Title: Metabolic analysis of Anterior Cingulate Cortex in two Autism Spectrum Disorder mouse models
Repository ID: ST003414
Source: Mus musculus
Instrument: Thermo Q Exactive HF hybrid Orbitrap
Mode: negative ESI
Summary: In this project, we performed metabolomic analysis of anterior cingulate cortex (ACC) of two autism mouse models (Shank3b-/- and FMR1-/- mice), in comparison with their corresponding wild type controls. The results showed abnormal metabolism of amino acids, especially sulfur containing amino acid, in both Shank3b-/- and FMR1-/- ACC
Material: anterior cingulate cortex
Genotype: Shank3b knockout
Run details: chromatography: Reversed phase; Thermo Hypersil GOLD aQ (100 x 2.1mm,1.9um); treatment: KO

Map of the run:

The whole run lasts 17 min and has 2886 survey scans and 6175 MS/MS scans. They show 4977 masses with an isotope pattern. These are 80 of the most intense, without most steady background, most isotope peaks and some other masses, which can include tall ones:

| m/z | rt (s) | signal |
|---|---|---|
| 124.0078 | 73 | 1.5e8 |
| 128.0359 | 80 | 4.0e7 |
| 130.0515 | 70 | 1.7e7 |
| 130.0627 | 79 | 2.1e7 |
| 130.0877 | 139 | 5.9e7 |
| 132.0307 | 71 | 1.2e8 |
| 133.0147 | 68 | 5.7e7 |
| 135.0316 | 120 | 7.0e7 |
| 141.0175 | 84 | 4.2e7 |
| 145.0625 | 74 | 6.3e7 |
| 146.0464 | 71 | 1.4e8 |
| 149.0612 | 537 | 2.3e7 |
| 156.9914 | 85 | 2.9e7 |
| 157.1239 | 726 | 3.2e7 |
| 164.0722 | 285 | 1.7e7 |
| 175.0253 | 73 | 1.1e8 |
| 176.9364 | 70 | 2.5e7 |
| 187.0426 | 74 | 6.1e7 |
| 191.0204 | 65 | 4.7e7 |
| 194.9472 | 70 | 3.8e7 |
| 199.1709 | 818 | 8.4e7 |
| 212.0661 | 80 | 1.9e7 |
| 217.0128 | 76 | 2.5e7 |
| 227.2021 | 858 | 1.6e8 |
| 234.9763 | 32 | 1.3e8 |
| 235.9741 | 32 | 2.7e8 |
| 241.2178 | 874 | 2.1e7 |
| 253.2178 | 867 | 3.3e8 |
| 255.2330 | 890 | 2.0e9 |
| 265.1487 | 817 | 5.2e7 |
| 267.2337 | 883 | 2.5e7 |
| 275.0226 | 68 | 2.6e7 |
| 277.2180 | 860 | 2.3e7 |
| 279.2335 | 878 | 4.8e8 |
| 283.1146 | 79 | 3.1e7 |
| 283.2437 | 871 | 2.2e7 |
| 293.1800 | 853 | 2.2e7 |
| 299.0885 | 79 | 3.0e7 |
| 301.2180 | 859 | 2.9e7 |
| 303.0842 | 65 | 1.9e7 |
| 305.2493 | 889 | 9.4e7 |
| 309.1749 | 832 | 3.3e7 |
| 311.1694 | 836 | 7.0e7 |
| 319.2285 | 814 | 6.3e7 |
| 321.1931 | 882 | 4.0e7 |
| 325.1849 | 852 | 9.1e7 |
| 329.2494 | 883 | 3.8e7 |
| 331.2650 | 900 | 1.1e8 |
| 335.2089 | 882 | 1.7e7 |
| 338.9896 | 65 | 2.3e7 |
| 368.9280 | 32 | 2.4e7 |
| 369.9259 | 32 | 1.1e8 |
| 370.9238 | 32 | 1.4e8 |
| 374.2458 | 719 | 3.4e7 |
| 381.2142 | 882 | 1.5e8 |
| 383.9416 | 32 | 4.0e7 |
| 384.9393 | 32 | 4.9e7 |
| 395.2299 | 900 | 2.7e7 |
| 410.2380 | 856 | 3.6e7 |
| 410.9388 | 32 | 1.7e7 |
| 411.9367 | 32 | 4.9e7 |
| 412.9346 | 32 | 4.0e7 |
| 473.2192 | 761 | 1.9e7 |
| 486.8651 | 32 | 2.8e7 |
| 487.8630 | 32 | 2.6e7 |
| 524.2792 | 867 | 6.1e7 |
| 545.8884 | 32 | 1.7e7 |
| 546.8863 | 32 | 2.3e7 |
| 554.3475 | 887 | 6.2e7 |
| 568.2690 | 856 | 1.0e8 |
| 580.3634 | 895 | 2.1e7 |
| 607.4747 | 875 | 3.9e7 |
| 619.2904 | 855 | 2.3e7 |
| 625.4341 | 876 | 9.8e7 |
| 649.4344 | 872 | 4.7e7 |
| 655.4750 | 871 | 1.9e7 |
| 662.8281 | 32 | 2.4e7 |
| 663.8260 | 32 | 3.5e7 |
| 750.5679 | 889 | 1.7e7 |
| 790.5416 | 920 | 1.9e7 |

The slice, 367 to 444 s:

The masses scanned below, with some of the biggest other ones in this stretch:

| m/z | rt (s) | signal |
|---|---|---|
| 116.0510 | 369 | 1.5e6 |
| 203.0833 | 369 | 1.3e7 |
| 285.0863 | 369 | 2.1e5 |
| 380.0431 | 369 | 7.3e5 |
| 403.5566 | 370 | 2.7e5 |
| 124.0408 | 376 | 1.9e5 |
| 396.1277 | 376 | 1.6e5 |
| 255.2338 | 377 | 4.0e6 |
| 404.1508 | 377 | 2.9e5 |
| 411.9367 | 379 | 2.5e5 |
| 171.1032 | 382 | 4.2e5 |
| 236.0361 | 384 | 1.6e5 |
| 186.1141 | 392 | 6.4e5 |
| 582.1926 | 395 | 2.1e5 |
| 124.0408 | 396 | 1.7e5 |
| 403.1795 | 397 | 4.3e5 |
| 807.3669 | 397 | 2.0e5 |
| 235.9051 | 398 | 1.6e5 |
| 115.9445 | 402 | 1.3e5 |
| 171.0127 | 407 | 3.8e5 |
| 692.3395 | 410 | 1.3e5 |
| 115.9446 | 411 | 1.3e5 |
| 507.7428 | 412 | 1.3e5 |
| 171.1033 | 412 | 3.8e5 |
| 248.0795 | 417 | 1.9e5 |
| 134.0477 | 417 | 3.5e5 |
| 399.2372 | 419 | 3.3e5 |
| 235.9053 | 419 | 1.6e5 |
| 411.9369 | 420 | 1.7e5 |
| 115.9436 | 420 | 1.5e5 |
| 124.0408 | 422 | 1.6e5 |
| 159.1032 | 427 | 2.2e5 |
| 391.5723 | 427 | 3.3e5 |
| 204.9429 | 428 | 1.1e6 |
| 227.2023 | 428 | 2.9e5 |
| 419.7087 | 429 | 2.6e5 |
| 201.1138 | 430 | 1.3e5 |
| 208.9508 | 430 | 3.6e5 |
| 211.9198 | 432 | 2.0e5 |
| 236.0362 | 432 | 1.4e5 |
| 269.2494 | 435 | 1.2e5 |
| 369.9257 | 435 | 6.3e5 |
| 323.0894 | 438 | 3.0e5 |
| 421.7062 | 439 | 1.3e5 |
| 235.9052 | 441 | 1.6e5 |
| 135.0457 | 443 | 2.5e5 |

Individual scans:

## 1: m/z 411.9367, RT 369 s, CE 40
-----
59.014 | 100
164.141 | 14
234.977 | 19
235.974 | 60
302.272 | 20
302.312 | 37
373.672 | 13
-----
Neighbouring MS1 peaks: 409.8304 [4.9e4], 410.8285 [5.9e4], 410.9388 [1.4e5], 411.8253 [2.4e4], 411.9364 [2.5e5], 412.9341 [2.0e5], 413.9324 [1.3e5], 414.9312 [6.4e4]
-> No confident match or formula.

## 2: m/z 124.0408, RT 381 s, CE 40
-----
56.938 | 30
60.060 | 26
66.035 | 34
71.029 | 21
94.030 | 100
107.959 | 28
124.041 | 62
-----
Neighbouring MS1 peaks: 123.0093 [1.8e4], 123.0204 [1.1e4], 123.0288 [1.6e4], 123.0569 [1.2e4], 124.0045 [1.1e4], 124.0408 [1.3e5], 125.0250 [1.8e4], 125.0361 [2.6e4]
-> C6H6NO2-; most likely C6H7NO2 as [M-H]-. No structure assigned.
Peaks:
- 66.035: C4H4N-
- 94.030: C5H4NO-
- 124.041: C6H6NO2- precursor
Ranked candidates for C6H7NO2 [M-H]-:
- 0.15 5-(hydroxymethyl)-1H-pyrrole-2-carbaldehyde, O=Cc1ccc(CO)[nH]1
- 0.05 3-Hydroxypyridine-2-methanol, OCc1ncccc1O
- 0.80 not listed

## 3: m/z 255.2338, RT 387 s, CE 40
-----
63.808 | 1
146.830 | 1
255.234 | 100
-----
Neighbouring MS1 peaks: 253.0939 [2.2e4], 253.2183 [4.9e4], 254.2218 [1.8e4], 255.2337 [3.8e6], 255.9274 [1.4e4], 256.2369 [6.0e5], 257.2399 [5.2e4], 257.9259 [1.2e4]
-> Tentative composition C16H31O2-. A better scan would help confirm this.

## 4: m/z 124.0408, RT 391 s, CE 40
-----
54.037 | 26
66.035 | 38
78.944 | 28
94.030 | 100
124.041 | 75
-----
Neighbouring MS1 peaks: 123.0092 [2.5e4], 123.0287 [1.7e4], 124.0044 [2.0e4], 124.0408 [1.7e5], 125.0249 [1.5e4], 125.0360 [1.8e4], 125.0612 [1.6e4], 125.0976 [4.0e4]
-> C6H6NO2-; most likely C6H7NO2 as [M-H]-. No structure assigned.
Peaks:
- 66.035: C4H4N-
- 94.030: C5H4NO-
- 124.041: C6H6NO2- precursor
Ranked candidates for C6H7NO2 [M-H]-:
- 0.11 5-(hydroxymethyl)-1H-pyrrole-2-carbaldehyde, O=Cc1ccc(CO)[nH]1
- 0.04 3-Hydroxypyridine-2-methanol, OCc1ncccc1O
- 0.85 not listed

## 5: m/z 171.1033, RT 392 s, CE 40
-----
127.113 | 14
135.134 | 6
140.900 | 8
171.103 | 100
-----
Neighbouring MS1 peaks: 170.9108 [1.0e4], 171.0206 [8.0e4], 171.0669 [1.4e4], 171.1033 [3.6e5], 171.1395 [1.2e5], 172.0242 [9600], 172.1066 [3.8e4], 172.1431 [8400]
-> Composition C9H15O3-; not identified further.
Peaks:
- 127.113: C8H15O-
- 171.103: C9H15O3- precursor

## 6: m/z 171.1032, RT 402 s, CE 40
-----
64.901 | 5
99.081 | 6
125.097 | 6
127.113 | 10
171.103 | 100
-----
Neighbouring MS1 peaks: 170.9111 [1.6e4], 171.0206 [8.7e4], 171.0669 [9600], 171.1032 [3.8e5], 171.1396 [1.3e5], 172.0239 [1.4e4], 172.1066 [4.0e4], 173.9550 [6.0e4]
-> Composition C9H15O3-; not identified further.
Peaks:
- 99.081: C6H11O-
- 125.097: C8H13O-
- 127.113: C8H15O-
- 171.103: C9H15O3- precursor

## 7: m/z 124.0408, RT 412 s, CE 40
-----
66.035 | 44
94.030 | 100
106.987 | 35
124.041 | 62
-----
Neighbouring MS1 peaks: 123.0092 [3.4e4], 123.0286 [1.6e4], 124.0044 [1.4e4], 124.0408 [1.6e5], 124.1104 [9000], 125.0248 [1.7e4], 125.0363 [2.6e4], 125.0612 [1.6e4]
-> C6H6NO2-; most likely C6H7NO2 as [M-H]-. No structure assigned. Likely class: Organooxygen compounds.
Peaks:
- 66.035: C4H4N-
- 94.030: C5H4NO-
- 124.041: C6H6NO2- precursor
Ranked candidates for C6H7NO2 [M-H]-:
- 0.11 5-(hydroxymethyl)-1H-pyrrole-2-carbaldehyde, O=Cc1ccc(CO)[nH]1
- 0.11 4-(hydroxymethyl)-1H-pyrrole-2-carbaldehyde, O=Cc1cc(CO)c[nH]1
- 0.05 3-(hydroxymethyl)-1H-pyrrole-2-carbaldehyde, O=Cc1[nH]ccc1CO
- 0.73 not listed

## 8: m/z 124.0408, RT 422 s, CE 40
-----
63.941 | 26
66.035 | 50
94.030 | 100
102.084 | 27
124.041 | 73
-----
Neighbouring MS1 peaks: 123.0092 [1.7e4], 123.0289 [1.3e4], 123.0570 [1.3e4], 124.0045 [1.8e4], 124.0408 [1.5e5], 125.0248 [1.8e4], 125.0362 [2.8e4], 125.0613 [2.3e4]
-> C6H6NO2-; most likely C6H7NO2 as [M-H]-. No structure assigned.
Peaks:
- 66.035: C4H4N-
- 94.030: C5H4NO-
- 124.041: C6H6NO2- precursor
Ranked candidates for C6H7NO2 [M-H]-:
- 0.12 5-(hydroxymethyl)-1H-pyrrole-2-carbaldehyde, O=Cc1ccc(CO)[nH]1
- 0.05 3-Hydroxypyridine-2-methanol, OCc1ncccc1O
- 0.83 not listed

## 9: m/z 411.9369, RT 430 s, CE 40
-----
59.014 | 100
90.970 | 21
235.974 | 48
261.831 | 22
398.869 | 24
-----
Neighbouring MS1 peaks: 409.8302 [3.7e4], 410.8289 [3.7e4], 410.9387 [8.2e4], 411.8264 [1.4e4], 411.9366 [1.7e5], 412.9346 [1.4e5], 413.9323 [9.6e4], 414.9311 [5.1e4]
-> Reads as inorganic or metal-containing ion.

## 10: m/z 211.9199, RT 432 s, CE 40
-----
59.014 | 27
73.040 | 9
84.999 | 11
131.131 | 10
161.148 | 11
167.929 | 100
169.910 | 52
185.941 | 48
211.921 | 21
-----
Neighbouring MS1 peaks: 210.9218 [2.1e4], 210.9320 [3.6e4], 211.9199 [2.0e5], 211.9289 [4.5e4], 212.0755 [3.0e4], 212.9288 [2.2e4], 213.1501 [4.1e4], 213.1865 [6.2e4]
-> Reads as inorganic or metal-containing ion.

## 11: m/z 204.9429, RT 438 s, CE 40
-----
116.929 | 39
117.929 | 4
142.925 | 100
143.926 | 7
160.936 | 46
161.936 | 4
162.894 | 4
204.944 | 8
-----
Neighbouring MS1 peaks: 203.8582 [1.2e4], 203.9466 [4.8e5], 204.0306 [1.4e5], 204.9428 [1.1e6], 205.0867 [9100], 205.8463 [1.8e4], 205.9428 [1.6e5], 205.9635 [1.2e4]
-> Reads as inorganic or metal-containing ion.

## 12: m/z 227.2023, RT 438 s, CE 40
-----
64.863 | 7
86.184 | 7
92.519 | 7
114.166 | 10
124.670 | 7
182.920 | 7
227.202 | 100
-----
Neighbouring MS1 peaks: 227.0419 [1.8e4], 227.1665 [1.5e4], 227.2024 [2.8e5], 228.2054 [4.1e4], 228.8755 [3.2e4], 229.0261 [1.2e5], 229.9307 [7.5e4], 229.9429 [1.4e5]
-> Tentative composition C14H27O2-. A better scan would help confirm this.

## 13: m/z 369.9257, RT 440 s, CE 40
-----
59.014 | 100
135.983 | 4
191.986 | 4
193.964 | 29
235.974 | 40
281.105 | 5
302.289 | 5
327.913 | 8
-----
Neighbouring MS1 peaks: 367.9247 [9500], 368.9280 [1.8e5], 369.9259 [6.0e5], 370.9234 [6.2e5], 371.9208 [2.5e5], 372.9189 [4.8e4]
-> Reads as inorganic or metal-containing ion.

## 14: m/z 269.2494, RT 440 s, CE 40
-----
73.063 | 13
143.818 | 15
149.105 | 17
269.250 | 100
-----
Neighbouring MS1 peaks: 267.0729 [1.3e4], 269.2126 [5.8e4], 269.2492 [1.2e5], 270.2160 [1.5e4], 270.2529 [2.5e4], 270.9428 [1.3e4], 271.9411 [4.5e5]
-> Tentative composition C17H33O2-.

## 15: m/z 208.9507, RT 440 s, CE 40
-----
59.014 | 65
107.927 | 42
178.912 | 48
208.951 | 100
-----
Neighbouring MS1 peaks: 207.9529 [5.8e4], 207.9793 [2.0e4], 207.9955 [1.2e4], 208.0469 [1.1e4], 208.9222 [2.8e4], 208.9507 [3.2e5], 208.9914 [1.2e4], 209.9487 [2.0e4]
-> Reads as inorganic or metal-containing ion. A better scan would help confirm this.

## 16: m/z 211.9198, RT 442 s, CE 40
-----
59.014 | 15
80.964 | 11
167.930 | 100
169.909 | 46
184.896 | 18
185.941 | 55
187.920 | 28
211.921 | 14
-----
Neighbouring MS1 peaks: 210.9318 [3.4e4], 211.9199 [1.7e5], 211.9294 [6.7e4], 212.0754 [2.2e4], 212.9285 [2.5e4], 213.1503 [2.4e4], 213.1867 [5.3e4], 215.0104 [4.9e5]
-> Reads as inorganic or metal-containing ion.

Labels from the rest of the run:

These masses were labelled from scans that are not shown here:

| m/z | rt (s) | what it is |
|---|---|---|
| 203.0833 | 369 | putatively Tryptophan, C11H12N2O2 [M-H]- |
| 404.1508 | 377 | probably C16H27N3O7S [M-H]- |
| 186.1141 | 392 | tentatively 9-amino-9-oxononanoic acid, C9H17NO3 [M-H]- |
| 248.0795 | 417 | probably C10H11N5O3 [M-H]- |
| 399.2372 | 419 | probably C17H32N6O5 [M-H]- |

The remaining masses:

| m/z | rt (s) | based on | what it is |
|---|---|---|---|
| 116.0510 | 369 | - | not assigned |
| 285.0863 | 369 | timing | probably [M-H+CH3COONa]- of the molecule that gives 203.0833 (putatively Tryptophan) |
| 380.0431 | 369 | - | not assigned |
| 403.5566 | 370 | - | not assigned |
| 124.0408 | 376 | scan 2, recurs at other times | probably C6H7NO2 [M-H]- (perhaps background, or a peak's tail) |
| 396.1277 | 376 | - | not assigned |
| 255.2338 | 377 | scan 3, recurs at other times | tentatively C16H31O2- (perhaps background, or a peak's tail) |
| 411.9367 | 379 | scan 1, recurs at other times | not assigned (perhaps background, or a peak's tail) |
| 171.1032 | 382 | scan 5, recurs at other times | C9H15O3- (perhaps background, or a peak's tail) |
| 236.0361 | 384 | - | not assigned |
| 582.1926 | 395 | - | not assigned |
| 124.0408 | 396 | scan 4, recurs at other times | probably C6H7NO2 [M-H]- (perhaps background, or a peak's tail) |
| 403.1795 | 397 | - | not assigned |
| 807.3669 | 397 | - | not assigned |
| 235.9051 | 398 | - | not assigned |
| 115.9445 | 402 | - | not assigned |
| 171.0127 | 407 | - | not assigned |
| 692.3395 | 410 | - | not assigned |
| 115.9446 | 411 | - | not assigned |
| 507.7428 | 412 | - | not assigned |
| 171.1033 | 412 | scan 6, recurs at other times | C9H15O3- (perhaps background, or a peak's tail) |
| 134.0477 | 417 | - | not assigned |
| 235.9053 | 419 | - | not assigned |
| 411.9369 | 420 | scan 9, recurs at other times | probably an inorganic or metal-containing ion (perhaps background, or a peak's tail) |
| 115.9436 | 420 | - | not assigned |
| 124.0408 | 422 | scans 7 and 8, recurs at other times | probably C6H7NO2 [M-H]- (perhaps background, or a peak's tail) |
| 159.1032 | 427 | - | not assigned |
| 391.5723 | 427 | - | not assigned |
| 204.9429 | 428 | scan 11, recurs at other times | probably an inorganic or metal-containing ion (perhaps background, or a peak's tail) |
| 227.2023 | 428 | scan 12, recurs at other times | tentatively C14H27O2- (perhaps background, or a peak's tail) |
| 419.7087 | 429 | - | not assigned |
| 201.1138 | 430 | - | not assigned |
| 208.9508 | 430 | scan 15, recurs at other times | probably an inorganic or metal-containing ion (perhaps background, or a peak's tail) |
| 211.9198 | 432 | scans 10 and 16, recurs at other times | probably an inorganic or metal-containing ion (perhaps background, or a peak's tail) |
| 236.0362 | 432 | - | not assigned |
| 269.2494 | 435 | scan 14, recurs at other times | tentatively C17H33O2- (perhaps background, or a peak's tail) |
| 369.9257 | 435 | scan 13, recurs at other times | probably an inorganic or metal-containing ion (perhaps background, or a peak's tail) |
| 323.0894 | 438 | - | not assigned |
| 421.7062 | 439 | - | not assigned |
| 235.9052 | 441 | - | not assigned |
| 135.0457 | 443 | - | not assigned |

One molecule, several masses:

- At 369 s, 2 masses probably come from one molecule, putatively Tryptophan (C11H12N2O2): 203.0833 [M-H]- and 285.0863 [M-H+CH3COONa]-.